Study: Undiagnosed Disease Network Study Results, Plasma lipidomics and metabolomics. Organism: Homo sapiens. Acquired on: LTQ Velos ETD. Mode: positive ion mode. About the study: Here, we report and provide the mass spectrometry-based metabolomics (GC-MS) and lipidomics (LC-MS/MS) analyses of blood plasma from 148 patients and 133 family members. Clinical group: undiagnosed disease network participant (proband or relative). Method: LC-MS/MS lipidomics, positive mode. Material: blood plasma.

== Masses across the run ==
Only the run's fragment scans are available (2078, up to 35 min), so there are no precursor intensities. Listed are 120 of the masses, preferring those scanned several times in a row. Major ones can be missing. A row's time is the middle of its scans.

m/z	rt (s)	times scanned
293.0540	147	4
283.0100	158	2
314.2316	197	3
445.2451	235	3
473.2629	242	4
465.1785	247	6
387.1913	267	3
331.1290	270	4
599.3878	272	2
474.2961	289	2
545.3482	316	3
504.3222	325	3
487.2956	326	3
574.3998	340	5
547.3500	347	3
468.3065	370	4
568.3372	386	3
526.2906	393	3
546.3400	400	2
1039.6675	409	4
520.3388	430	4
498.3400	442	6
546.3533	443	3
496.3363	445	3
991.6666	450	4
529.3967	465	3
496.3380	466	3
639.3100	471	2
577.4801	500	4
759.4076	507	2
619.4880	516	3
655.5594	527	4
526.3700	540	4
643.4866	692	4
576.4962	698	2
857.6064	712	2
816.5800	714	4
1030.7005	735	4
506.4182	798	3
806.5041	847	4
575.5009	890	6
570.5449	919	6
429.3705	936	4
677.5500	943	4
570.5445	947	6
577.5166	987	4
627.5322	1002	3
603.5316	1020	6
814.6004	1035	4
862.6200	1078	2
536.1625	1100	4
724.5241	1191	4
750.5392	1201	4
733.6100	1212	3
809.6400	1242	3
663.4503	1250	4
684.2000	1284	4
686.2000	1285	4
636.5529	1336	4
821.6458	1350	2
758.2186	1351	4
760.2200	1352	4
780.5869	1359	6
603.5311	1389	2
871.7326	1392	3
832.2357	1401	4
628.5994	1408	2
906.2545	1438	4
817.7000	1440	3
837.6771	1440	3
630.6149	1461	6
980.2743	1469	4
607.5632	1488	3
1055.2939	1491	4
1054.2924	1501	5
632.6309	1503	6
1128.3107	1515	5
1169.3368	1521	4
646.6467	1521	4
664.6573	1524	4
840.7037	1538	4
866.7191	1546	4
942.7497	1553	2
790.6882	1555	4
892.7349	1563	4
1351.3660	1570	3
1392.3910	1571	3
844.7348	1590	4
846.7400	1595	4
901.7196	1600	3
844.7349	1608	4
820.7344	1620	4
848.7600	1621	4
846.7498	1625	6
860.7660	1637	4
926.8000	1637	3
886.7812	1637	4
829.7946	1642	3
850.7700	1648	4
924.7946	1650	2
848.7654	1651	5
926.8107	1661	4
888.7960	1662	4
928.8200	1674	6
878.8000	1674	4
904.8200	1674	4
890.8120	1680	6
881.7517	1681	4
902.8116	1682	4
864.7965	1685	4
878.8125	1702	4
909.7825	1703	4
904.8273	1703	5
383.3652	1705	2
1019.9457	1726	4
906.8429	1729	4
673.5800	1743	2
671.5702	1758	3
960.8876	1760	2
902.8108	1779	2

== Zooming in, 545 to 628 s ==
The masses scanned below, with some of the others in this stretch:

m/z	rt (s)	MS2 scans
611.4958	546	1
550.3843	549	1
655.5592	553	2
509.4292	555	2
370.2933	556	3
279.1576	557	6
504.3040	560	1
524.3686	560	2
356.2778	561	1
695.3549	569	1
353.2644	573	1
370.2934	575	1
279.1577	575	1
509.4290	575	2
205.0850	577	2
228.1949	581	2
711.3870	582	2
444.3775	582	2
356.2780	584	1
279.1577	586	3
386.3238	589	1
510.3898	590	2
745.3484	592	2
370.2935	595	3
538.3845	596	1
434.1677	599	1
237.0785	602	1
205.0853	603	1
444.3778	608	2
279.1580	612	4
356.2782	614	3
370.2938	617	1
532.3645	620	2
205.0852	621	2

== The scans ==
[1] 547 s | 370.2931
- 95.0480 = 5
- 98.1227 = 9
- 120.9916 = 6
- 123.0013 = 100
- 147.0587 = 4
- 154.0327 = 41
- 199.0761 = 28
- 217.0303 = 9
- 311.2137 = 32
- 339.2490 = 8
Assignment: Tentative composition C21H40NO4+. Much of the strong signal is not assigned to this ion.

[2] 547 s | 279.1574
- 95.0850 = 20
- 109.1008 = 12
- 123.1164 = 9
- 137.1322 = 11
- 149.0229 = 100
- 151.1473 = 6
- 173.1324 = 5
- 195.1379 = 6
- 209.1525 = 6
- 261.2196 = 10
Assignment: Likely formula C16H22O4 ([M+H]+, ion C16H23O4+). Class: Benzene and substituted derivatives.

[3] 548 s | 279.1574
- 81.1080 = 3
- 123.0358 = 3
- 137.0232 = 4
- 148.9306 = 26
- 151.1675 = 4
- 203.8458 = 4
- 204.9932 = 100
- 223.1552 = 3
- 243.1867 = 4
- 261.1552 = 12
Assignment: The ion is C16H23O4+. A better scan would help confirm this. Much of the strong signal is not assigned to this ion.

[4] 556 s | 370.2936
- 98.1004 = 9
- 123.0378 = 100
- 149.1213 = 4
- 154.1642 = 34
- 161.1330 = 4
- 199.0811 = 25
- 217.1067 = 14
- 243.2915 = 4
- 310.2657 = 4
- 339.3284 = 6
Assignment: Tentative composition C21H40NO4+. A better scan would help confirm this. Much of the strong signal is not assigned to this ion.

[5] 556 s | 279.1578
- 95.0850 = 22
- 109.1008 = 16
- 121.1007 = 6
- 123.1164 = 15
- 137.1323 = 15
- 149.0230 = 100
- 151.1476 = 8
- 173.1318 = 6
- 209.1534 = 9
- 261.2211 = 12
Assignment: Likely formula C16H22O4 ([M+H]+, ion C16H23O4+). Class: Benzene and substituted derivatives.

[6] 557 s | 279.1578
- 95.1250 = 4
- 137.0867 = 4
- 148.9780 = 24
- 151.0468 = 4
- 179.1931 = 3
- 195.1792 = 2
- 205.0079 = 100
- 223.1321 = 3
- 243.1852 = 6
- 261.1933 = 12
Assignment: The ion is C16H23O4+. A better scan would help confirm this. Much of the strong signal is not assigned to this ion.

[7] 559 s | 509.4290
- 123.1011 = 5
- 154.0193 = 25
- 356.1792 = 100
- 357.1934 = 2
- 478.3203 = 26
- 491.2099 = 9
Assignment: Tentative composition C30H57N2O4+. A better scan would help confirm this.

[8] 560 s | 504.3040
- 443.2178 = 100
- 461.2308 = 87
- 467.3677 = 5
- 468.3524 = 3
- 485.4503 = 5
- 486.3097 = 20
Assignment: Tentative composition C23H48NNaO7P+. A better scan would help confirm this. Much of the strong signal is not assigned to this ion.

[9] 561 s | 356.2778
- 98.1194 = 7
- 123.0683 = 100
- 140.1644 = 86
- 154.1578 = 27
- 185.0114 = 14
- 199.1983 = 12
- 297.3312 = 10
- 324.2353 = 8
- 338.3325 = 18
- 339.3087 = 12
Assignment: Tentative composition C20H38NO4+.

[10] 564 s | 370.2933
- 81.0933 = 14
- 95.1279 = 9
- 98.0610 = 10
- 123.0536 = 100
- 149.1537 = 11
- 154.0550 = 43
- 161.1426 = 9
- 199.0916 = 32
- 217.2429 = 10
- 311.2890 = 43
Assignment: Tentative composition C21H40NO4+. A better scan would help confirm this.

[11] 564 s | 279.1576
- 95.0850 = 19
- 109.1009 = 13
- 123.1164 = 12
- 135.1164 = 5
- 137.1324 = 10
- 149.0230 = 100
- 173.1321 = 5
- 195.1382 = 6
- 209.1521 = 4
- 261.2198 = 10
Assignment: Likely formula C16H22O4 ([M+H]+, ion C16H23O4+). Class: Benzene and substituted derivatives.

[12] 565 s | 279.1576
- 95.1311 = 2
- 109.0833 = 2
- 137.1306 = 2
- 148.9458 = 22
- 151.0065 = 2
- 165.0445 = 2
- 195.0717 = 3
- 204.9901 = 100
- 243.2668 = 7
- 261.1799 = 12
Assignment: The ion is C16H23O4+. A better scan would help confirm this. Much of the strong signal is not assigned to this ion.

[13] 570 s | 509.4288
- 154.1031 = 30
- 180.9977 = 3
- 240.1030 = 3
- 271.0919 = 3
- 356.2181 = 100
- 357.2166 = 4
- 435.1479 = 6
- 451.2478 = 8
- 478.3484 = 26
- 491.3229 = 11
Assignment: Tentative composition C30H57N2O4+. A better scan would help confirm this.

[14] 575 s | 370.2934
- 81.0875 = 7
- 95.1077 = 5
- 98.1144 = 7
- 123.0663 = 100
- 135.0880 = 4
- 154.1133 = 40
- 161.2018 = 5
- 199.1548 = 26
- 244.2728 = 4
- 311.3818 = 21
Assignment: Tentative composition C21H40NO4+. A better scan would help confirm this.

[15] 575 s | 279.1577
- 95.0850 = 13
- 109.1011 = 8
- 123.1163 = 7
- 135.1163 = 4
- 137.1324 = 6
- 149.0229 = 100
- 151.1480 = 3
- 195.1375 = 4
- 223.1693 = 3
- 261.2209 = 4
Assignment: [M+H]+ of C16H22O4; a weak lead is Dibutyl phthalate, CCCCOC(=O)c1ccccc1C(=O)OCCCC or something close to it. Class: Benzene and substituted derivatives.

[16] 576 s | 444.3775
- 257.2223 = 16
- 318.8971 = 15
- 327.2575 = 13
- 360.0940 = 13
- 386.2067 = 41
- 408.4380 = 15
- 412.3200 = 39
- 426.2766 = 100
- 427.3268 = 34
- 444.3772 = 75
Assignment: Tentative composition C24H50N3O4+. A better scan would help confirm this. Much of the strong signal is not assigned to this ion.

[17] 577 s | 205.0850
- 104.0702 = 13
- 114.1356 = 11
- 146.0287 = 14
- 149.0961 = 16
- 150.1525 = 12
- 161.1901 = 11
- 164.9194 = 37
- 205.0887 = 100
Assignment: Tentative composition C12H13O3+. A better scan would help confirm this.

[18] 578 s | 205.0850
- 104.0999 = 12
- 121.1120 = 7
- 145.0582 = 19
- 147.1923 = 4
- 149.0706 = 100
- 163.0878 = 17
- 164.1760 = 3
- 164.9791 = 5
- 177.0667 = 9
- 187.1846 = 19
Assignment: Tentative composition C12H13O3+. A better scan would help confirm this. Much of the strong signal is not assigned to this ion.

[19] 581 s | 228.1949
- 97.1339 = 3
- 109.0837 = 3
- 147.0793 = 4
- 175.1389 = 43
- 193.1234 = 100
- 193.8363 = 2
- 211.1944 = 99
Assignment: Tentative composition C13H26NO2+. A better scan would help confirm this. Much of the strong signal is not assigned to this ion.

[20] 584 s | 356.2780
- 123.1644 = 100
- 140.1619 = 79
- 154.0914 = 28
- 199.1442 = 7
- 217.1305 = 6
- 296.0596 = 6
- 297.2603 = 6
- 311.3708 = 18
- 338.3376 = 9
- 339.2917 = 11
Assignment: Tentative composition C20H38NO4+. A better scan would help confirm this. Much of the strong signal is not assigned to this ion.

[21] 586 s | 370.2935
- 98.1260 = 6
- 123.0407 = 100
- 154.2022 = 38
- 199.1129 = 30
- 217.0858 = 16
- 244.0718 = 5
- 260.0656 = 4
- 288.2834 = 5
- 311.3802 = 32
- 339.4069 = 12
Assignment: Tentative composition C21H40NO4+. Much of the strong signal is not assigned to this ion.

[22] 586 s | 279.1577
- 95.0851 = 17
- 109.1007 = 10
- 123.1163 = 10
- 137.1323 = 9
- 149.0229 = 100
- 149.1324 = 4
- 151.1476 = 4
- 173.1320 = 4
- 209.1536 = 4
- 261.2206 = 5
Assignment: Likely formula C16H22O4 ([M+H]+, ion C16H23O4+). Class: Benzene and substituted derivatives.

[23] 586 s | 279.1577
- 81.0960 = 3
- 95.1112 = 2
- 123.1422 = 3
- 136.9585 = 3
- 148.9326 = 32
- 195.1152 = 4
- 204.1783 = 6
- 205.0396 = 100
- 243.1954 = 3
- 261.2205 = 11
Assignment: The ion is C16H23O4+. A better scan would help confirm this. Much of the strong signal is not assigned to this ion.

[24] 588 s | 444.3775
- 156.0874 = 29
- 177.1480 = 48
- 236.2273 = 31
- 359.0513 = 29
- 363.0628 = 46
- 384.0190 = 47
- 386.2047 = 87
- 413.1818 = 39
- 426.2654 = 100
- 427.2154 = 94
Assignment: Tentative composition C24H50N3O4+. A better scan would help confirm this. Much of the strong signal is not assigned to this ion.

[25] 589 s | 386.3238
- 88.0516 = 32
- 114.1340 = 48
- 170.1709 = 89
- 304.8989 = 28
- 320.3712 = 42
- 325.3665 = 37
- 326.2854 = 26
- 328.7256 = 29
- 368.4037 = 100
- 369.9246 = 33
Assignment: Tentative composition C22H44NO4+. Much of the strong signal is not assigned to this ion.

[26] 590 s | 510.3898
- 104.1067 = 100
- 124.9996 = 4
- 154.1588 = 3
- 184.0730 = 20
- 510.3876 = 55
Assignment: Likely the lipid LPC O-18:0 (C26H56NO6P, [M+H]+).

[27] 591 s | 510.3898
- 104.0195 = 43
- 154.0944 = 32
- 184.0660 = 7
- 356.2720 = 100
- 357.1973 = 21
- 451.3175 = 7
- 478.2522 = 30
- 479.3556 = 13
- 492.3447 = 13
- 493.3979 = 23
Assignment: Tentative composition C26H57NO6P+. A better scan would help confirm this.

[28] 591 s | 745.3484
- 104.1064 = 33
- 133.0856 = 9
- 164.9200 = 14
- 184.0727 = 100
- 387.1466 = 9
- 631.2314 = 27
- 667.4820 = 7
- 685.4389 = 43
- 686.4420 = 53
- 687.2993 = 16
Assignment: Low-mass fragments fit 133.0856 C6H13O3+, 104.1064 C5H14NO+. Commonly read as 104.1064 (choline), though other structures fit.

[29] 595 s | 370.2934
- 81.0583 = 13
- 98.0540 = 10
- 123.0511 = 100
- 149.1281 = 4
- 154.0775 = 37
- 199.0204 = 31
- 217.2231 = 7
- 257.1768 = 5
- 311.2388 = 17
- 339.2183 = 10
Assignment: Tentative composition C21H40NO4+. A better scan would help confirm this.

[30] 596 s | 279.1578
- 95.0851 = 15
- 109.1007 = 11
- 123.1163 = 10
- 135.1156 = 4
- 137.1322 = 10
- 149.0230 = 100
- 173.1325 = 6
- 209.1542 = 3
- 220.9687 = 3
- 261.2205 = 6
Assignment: Likely formula C16H22O4 ([M+H]+, ion C16H23O4+). Class: Benzene and substituted derivatives.

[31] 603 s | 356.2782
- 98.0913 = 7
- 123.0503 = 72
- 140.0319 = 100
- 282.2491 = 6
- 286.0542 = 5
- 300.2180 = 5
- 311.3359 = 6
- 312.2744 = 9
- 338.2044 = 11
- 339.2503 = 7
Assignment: Tentative composition C20H38NO4+. A better scan would help confirm this. Much of the strong signal is not assigned to this ion.

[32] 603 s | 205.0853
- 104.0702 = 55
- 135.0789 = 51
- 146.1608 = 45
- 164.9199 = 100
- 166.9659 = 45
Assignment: Tentative composition C12H13O3+. A better scan would help confirm this.

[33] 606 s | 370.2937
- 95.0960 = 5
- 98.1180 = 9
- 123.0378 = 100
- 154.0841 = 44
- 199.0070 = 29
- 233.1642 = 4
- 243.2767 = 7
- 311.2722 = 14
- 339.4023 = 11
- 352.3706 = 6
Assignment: Tentative composition C21H40NO4+. A better scan would help confirm this. Much of the strong signal is not assigned to this ion.

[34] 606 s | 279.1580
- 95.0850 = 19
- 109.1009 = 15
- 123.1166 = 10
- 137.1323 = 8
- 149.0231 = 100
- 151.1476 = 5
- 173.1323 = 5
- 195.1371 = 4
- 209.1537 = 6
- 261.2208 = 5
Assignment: Likely formula C16H22O4 ([M+H]+, ion C16H23O4+). Class: Benzene and substituted derivatives.

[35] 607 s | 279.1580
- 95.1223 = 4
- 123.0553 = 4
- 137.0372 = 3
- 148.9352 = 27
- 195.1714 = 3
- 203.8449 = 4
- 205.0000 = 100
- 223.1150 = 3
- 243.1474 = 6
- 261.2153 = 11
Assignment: The ion is C16H23O4+. A better scan would help confirm this. Much of the strong signal is not assigned to this ion.

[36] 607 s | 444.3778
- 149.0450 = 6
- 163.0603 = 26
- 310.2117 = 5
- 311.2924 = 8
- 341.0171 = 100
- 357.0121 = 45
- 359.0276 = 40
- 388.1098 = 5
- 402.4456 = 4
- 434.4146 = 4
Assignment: Likely siloxane background ion.

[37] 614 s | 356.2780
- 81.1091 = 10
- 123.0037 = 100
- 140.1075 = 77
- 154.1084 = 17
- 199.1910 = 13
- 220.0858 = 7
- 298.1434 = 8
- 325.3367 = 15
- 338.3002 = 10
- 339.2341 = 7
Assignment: Tentative composition C20H38NO4+.

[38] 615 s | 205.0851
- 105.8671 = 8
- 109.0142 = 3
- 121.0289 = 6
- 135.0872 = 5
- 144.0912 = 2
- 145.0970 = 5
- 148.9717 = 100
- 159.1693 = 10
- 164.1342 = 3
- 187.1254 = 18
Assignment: Tentative composition C12H13O3+. A better scan would help confirm this. Much of the strong signal is not assigned to this ion.

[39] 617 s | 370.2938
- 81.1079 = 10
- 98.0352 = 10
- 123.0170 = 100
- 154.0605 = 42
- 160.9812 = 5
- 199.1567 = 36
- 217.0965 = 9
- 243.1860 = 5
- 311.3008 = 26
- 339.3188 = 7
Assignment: The ion is C21H40NO4+. A better scan would help confirm this. Much of the strong signal is not assigned to this ion.

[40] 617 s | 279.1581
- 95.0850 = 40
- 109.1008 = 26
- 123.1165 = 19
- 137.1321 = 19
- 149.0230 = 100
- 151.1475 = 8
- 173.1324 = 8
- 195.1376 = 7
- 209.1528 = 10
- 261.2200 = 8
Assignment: Likely formula C16H22O4 ([M+H]+, ion C16H23O4+). Class: Benzene and substituted derivatives.

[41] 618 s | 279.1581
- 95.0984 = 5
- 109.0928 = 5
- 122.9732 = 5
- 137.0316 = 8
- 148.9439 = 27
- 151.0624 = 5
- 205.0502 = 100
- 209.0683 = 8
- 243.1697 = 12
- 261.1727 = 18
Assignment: The ion is C16H23O4+. A better scan would help confirm this. Much of the strong signal is not assigned to this ion.

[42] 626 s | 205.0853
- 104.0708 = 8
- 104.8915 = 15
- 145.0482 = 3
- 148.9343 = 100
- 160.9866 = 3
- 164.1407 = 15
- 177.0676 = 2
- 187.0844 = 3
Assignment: Tentative composition C12H13O3+. A better scan would help confirm this. Much of the strong signal is not assigned to this ion.

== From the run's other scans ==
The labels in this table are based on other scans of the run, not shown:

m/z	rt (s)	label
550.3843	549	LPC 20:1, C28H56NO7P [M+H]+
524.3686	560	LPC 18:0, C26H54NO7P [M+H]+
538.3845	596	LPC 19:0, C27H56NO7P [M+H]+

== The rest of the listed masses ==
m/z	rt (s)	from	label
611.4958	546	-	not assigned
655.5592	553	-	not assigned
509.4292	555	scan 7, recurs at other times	tentatively C30H57N2O4+ (perhaps background, or a peak's tail)
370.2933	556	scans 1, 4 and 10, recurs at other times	tentatively C21H40NO4+ (the spectrum may be mixed) (perhaps background, or a peak's tail)
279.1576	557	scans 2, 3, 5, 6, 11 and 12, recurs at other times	probably C16H22O4 [M+H]+ (perhaps background, or a peak's tail)
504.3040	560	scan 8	tentatively C23H48NNaO7P+ (the spectrum may be mixed)
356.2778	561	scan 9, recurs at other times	tentatively C20H38NO4+ (perhaps background, or a peak's tail)
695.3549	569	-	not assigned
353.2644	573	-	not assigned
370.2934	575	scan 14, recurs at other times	tentatively C21H40NO4+ (perhaps background, or a peak's tail)
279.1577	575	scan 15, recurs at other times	tentatively Dibutyl phthalate or an isomer, C16H22O4 [M+H]+, usually a lab contaminant (perhaps background, or a peak's tail)
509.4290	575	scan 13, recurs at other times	tentatively C30H57N2O4+ (perhaps background, or a peak's tail)
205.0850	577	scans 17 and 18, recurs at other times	tentatively C12H13O3+ (perhaps background, or a peak's tail)
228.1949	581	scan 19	tentatively C13H26NO2+ (the spectrum may be mixed)
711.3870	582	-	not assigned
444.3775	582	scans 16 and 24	tentatively C24H50N3O4+ (the spectrum may be mixed)
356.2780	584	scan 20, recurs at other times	tentatively C20H38NO4+ (the spectrum may be mixed) (perhaps background, or a peak's tail)
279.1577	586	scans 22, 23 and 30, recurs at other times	probably C16H22O4 [M+H]+ (perhaps background, or a peak's tail)
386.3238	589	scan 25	tentatively C22H44NO4+ (the spectrum may be mixed)
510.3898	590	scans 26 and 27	likely LPC O-18:0, C26H56NO6P [M+H]+
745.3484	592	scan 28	not assigned
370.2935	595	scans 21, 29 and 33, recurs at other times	tentatively C21H40NO4+ (the spectrum may be mixed) (perhaps background, or a peak's tail)
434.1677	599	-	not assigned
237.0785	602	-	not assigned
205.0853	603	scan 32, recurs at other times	tentatively C12H13O3+ (perhaps background, or a peak's tail)
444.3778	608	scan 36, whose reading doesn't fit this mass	not assigned
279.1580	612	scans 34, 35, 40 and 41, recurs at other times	probably C16H22O4 [M+H]+ (perhaps background, or a peak's tail)
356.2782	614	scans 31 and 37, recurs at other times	tentatively C20H38NO4+ (the spectrum may be mixed) (perhaps background, or a peak's tail)
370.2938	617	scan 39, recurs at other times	probably C21H40NO4+ (the spectrum may be mixed) (perhaps background, or a peak's tail)
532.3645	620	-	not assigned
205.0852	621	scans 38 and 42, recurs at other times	tentatively C12H13O3+ (the spectrum may be mixed) (perhaps background, or a peak's tail)